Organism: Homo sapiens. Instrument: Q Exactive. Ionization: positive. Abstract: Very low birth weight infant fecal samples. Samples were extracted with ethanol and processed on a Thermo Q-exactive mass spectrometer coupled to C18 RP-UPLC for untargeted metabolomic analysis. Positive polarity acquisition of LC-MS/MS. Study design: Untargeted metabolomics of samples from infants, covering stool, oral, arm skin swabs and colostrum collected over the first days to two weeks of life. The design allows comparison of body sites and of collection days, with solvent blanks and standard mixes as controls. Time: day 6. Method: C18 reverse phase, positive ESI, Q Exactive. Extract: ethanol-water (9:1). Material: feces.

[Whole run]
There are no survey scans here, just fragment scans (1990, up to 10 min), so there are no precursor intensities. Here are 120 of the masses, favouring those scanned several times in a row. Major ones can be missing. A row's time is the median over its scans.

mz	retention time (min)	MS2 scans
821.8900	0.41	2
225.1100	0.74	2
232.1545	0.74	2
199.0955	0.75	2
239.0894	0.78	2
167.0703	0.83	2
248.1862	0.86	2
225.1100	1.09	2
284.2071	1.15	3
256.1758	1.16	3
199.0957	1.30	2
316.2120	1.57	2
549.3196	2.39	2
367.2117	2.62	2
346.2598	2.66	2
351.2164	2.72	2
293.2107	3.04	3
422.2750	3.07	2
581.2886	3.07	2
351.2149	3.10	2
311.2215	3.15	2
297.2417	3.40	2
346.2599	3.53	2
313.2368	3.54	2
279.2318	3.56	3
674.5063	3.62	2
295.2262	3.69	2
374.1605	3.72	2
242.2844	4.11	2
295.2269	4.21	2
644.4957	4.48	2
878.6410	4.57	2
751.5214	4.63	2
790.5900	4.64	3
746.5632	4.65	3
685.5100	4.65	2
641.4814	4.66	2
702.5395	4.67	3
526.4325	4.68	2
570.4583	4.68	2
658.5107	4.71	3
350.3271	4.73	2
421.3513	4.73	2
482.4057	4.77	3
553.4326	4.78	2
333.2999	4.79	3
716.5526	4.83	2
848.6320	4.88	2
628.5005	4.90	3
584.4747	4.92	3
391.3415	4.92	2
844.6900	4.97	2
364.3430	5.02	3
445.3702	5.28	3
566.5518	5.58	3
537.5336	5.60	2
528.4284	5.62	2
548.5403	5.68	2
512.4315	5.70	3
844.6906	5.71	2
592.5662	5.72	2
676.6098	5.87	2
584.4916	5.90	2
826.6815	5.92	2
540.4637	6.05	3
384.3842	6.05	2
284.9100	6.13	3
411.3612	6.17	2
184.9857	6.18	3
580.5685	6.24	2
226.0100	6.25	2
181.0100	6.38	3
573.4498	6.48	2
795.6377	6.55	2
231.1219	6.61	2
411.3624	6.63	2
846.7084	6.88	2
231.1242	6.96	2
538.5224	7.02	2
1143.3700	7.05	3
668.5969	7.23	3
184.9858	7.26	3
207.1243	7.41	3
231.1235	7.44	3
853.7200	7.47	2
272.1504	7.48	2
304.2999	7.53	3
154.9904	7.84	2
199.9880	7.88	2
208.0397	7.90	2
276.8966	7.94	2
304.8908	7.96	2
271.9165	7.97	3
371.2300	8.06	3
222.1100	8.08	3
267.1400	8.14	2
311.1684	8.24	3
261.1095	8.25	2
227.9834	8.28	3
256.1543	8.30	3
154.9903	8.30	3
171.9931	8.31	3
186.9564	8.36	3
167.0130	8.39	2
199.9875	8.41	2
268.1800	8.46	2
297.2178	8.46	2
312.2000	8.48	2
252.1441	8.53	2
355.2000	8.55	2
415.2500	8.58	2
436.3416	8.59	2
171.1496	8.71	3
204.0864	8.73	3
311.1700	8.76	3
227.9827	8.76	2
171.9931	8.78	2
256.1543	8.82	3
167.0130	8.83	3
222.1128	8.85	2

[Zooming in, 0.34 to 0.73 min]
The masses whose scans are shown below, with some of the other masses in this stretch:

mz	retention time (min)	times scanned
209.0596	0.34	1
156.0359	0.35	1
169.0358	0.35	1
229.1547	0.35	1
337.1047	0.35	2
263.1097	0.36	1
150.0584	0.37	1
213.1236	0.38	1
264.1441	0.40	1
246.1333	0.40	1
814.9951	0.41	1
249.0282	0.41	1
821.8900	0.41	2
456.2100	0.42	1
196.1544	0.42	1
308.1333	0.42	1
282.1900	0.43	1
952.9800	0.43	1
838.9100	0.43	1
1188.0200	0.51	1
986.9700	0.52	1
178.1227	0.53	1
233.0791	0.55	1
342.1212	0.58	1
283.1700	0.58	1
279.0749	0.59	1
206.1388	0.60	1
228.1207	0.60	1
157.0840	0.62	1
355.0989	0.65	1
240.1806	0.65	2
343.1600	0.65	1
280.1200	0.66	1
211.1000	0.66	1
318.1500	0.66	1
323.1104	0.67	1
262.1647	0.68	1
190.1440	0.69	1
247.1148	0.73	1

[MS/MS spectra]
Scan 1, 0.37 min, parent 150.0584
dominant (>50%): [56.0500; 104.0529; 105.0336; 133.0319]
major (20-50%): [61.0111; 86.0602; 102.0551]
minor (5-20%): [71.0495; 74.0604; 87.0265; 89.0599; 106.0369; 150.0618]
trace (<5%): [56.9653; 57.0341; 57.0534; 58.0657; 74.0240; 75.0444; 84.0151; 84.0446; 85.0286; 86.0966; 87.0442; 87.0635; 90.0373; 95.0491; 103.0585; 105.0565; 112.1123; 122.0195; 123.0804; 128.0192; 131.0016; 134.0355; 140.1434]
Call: Likely Methionine, CSCCC(N)C(=O)O (C5H11NO2S, [M+H]+). (p = 0.88). Class: Carboxylic acids and derivatives.
Chance of each structure for C5H11NO2S [M+H]+: 0.88 Methionine, CSCCC(N)C(=O)O | 0.12 none of these
Fragment ions: 133.0319 = C5H9O2S+ loss of NH3 | 104.0529 = C4H10NS+ loss of CH2O2 | 102.0551 = C4H8NO2+ loss of CH4S | 89.0599 = C4H9O2+ loss of CH3NS | 87.0442 = C4H7O2+ loss of CH5NS | 87.0265 = C4H7S+ loss of CH5NO2 | 86.0602 = C4H8NO+ loss of CH4OS | 74.0604 = C3H8NO+ loss of C2H4OS | 71.0495 = C4H7O+ loss of CH5NOS | 61.0111 = C2H5S+ loss of C3H7NO2 | 58.0657 = C3H8N+ loss of C2H4O2S | 56.0500 = C3H6N+ loss of C2H6O2S

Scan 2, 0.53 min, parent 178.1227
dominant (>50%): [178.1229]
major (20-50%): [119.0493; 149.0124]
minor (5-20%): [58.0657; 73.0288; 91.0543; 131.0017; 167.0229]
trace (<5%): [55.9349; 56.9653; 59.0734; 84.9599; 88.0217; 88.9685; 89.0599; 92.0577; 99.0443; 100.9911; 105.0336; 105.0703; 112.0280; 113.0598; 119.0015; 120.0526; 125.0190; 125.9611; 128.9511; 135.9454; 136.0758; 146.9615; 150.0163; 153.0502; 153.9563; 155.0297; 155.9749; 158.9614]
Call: C11H16NO+; most likely C11H16NO as [M]+. No structure assigned. (p = 0.81).
Chance of each structure for C11H16NO [M]+: 0.50 trimethyl(phenacyl)azanium, C[N+](C)(C)CC(=O)c1ccccc1 | 0.50 none of these
Fragment ions: 178.1229 = C11H16NO+ precursor | 119.0493 = C8H7O+ loss of C3H9N | 105.0336 = C7H5O+ loss of C4H11N | 91.0543 = C7H7+ loss of C4H9NO | 58.0657 = C3H8N+

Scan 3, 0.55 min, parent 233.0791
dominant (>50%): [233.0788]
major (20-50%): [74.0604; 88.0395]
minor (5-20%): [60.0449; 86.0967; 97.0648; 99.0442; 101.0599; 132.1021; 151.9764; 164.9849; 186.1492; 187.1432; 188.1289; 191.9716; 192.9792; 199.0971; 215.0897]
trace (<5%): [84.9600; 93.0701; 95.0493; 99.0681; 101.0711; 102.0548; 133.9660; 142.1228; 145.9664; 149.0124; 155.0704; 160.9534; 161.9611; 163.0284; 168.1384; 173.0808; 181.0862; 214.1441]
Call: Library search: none. No formula scored well. Small ions: 102.0548 C4H8NO2+, 101.0711 C4H9N2O+, 93.0701 C7H9+, 88.0395 C3H6NO2+, 86.0967 C5H12N+, 74.0604 C3H8NO+, 60.0449 C2H6NO+. Often a marker: 86.0967 (leucine or isoleucine immonium); isomers are possible.

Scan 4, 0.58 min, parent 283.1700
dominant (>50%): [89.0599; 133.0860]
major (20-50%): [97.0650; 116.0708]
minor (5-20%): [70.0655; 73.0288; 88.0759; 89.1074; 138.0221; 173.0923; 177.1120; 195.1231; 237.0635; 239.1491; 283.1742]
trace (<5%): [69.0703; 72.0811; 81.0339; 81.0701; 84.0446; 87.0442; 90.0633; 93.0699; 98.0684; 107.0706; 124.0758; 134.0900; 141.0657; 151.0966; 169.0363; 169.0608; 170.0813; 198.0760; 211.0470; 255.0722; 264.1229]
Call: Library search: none. No formula scored well. Small ions: 89.1074 C4H13N2+, 89.0599 C4H9O2+, 88.0759 C4H10NO+, 73.0288 C3H5O2+, 70.0655 C4H8N+. Often a marker: 89.0599 (polyethylene glycol unit), 70.0655 (proline immonium); isomers are possible.

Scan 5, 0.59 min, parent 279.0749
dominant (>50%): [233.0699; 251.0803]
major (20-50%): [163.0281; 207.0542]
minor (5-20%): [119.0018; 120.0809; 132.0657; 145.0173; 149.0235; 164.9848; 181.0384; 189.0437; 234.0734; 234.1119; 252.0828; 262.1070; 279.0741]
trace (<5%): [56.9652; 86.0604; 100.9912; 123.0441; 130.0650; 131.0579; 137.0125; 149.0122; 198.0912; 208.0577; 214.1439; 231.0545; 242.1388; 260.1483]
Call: Likely metal adduct ion. (p = 0.60)

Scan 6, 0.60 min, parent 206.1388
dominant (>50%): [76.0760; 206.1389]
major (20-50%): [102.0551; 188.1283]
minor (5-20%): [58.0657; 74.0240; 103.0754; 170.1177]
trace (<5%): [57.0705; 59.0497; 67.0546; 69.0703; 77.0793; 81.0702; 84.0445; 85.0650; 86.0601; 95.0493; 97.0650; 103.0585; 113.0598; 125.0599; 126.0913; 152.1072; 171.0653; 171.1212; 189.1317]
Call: Putatively Dexpanthenol (C9H19NO4, [M+H]+): CC(C)(CO)C(O)C(=O)NCCCO Isomers are not excluded. Compound class: Lipids and lipid-like molecules / Fatty Acyls.
Fragment ions: 206.1389 = C9H20NO4+ precursor | 188.1283 = C9H18NO3+ loss of H2O | 170.1177 = C9H16NO2+ loss of 2 H2O | 152.1072 = C9H14NO+ loss of 3 H2O | 126.0913 = C7H12NO+ | 113.0598 = C6H9O2+ | 103.0754 = C5H11O2+ from *C(O)C(C)(C)CO | 102.0551 = C4H8NO2+ from *C(=O)NCCCO | 95.0493 = C6H7O+ | 86.0601 = C4H8NO+ | 85.0650 = C5H9O+ | 84.0445 = C4H6NO+ | 76.0760 = C3H10NO+ | 74.0240 = C2H4NO2+ | 69.0703 = C5H9+ | 67.0546 = C5H7+ | 59.0497 = C3H7O+ | 58.0657 = C3H8N+ | 57.0705 = C4H9+

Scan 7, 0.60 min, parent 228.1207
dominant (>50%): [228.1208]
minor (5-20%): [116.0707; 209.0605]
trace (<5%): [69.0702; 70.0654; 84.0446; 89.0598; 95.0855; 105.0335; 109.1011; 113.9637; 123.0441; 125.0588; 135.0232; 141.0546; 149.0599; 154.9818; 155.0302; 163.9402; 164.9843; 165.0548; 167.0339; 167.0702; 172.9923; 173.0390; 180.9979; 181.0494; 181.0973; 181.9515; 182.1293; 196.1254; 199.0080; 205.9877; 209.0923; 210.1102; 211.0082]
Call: Elutes with scan 6, and together they fit one molecule, C9H19NO4, as [M+H]+ there and [M+Na]+ here. So this ion is probably C9H19NNaO4+.

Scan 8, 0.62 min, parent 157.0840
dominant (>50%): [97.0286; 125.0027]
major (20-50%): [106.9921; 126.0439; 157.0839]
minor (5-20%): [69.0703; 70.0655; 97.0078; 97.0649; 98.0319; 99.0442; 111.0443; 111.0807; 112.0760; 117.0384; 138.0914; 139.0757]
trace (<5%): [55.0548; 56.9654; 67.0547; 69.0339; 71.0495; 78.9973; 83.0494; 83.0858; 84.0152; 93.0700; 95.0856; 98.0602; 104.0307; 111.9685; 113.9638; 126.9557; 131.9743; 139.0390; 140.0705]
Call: Tentative composition C6H14NaO3+. Some main peaks are unassigned, so the spectrum may be mixed.

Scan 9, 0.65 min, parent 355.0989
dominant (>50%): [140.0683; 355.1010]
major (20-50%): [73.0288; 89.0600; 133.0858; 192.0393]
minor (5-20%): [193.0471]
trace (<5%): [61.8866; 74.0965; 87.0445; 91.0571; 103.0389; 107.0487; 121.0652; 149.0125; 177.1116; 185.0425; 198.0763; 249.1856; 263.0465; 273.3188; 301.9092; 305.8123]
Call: Tentative composition C14H20NaO9+. (p = 0.82).
Fragment ions: 355.1010 = C14H20NaO9+ precursor | 193.0471 = C8H10NaO4+ | 192.0393 = C8H9NaO4+• | 177.1116 = C8H17O4+ | 133.0858 = C6H13O3+ | 89.0600 = C4H9O2+ | 73.0288 = C3H5O2+

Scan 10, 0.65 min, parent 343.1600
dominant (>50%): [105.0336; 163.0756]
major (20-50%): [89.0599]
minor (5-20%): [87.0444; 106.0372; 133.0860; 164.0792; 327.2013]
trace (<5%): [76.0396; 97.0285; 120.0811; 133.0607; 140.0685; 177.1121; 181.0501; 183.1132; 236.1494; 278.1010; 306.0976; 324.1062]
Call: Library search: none. No formula scored well. Small ions: 89.0599 C4H9O2+, 87.0444 C4H7O2+. Often a marker: 89.0599 (polyethylene glycol unit); isomers are possible.

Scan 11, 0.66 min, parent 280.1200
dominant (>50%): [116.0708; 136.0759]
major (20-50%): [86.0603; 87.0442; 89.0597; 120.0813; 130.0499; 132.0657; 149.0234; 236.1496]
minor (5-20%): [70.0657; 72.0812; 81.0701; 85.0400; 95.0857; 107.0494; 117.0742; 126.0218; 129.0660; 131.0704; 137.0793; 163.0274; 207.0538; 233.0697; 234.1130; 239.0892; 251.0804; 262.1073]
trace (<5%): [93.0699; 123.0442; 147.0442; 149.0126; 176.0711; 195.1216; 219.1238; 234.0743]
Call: Tentative composition C14H18NO5+. This scan alone may not settle the call. (p = 0.69).
Fragment ions: 262.1073 = C14H16NO4+ loss of H2O | 251.0804 = C12H13NO5+• | 234.1130 = C13H16NO3+ loss of CH2O2 | 233.0697 = C12H11NO4+• | 207.0538 = C10H9NO4+• | 176.0711 = C10H10NO2+ | 149.0234 = C8H5O3+ | 147.0442 = C9H7O2+ | 136.0759 = C8H10NO+ | 132.0657 = C5H10NO3+ | 131.0704 = C6H11O3+ | 130.0499 = C5H8NO3+ | 123.0442 = C7H7O2+ | 120.0813 = C8H10N+ | 116.0708 = C5H10NO2+ | 107.0494 = C7H7O+ | 95.0857 = C7H11+ | 93.0699 = C7H9+ | 89.0597 = C4H9O2+ | 87.0442 = C4H7O2+ | 86.0603 = C4H8NO+ | 81.0701 = C6H9+ | 72.0812 = C4H10N+ | 70.0657 = C4H8N+

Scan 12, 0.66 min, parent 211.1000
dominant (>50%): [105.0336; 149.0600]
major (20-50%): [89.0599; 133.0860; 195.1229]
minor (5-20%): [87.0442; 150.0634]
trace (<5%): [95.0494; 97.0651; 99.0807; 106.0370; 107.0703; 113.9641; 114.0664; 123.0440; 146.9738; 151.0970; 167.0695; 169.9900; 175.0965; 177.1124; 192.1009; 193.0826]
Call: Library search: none. No formula scored well. Small ions: 89.0599 C4H9O2+. Often a marker: 89.0599 (polyethylene glycol unit); isomers are possible.

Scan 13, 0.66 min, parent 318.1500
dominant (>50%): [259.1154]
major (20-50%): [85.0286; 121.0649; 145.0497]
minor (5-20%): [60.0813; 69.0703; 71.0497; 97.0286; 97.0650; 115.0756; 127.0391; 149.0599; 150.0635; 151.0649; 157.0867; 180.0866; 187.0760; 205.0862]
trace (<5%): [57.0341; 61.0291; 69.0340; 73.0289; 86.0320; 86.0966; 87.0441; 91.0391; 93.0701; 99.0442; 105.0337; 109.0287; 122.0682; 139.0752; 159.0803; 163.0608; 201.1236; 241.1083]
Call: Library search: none. No formula scored well. Small ions: 157.0867 C8H13O3+, 85.0286 C4H5O2+, 71.0497 C4H7O+, 69.0703 C5H9+, 60.0813 C3H10N+. Often a marker: 85.0286 (the acylcarnitine marker); isomers are possible.

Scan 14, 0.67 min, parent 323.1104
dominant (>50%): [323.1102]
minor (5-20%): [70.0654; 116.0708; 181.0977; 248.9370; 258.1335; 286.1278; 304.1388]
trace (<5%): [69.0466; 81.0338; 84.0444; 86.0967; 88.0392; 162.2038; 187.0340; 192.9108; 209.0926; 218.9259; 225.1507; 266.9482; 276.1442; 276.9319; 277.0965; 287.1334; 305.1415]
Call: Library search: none. No formula scored well. Small ions: 116.0708 C5H10NO2+, 88.0392 C3H6NO2+, 86.0967 C5H12N+, 84.0444 C4H6NO+, 70.0654 C4H8N+. Often a marker: 86.0967 (leucine or isoleucine immonium), 70.0654 (proline immonium); isomers are possible.

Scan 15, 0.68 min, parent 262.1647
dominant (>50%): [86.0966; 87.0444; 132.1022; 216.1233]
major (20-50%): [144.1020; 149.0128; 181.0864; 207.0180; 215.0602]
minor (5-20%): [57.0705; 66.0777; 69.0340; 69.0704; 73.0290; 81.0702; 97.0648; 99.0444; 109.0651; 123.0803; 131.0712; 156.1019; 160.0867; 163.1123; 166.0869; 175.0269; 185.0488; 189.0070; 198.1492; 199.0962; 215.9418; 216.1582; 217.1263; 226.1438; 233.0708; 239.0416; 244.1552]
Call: C12H24NO5+; most likely C12H23NO5 as [M+H]+. No structure assigned. (p = 0.87).
Fragment ions: 244.1552 = C12H22NO4+ loss of H2O | 226.1438 = C12H20NO3+ loss of 2 H2O | 216.1233 = C10H18NO4+ loss of C2H6O | 199.0962 = C10H15O4+ | 198.1492 = C11H20NO2+ loss of CH2O2 + H2O | 181.0864 = C10H13O3+ | 166.0869 = C9H12NO2+ | 163.1123 = C11H15O+ | 156.1019 = C8H14NO2+ | 144.1020 = C7H14NO2+ | 132.1022 = C6H14NO2+ | 131.0712 = C6H11O3+ | 123.0803 = C8H11O+ | 109.0651 = C7H9O+ | 99.0444 = C5H7O2+ | 97.0648 = C6H9O+ | 87.0444 = C4H7O2+ | 86.0966 = C5H12N+ | 81.0702 = C6H9+ | 73.0290 = C3H5O2+ | 69.0704 = C5H9+ | 69.0340 = C4H5O+ | 57.0705 = C4H9+

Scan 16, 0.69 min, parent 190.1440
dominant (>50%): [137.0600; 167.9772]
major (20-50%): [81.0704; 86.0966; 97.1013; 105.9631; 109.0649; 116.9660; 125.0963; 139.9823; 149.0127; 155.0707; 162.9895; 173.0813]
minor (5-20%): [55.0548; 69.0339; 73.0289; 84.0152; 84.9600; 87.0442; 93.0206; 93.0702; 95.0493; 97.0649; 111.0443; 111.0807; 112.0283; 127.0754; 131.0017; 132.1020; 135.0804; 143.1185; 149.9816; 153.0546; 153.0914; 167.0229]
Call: Tentative composition C9H20NO3+. Some main peaks are unassigned, so the spectrum may be mixed.

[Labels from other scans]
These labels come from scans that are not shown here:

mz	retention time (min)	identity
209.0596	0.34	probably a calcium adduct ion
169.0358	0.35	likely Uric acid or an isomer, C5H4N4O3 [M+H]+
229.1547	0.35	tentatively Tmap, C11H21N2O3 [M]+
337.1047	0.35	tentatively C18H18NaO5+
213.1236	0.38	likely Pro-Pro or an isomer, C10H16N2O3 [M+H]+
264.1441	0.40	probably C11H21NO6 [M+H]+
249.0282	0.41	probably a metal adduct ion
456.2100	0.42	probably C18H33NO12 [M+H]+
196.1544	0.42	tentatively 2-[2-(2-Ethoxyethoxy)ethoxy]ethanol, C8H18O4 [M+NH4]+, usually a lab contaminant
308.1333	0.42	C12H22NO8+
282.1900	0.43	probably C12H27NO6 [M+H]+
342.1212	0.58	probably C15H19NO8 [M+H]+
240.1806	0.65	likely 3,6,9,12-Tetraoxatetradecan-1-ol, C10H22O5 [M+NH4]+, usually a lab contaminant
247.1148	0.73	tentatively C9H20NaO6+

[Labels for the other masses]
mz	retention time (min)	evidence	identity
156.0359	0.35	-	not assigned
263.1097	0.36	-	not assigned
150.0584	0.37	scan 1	likely Methionine, C5H11NO2S [M+H]+
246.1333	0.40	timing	probably [M+H-H2O]+ of the molecule that gives 264.1441 (C11H21NO6)
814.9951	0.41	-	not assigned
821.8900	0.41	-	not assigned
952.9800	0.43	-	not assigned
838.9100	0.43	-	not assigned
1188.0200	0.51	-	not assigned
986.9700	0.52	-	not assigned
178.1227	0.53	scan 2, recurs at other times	probably C11H16NO [M]+ (perhaps background, or a peak's tail)
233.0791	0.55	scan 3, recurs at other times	not assigned (perhaps background, or a peak's tail)
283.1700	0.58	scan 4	not assigned
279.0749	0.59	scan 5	probably a metal adduct ion
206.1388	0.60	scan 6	putatively Dexpanthenol, C9H19NO4 [M+H]+
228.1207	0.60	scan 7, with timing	probably [M+Na]+ of the molecule that gives 206.1388 (putatively Dexpanthenol)
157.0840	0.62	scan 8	tentatively C6H14NaO3+ (the spectrum may be mixed)
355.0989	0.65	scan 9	tentatively C14H20NaO9+
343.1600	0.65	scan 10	not assigned
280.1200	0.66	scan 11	tentatively C14H18NO5+
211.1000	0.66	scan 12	not assigned
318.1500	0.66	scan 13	not assigned
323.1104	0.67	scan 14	not assigned
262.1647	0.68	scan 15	probably C12H23NO5 [M+H]+
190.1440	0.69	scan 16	tentatively C9H20NO3+ (the spectrum may be mixed)

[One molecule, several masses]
- At 0.40 min, 2 masses probably come from one molecule, C11H21NO6: 264.1441 [M+H]+ and 246.1333 [M+H-H2O]+.
- At 0.60 min, 2 masses probably come from one molecule, putatively Dexpanthenol (C9H19NO4): 206.1388 [M+H]+ and 228.1207 [M+Na]+.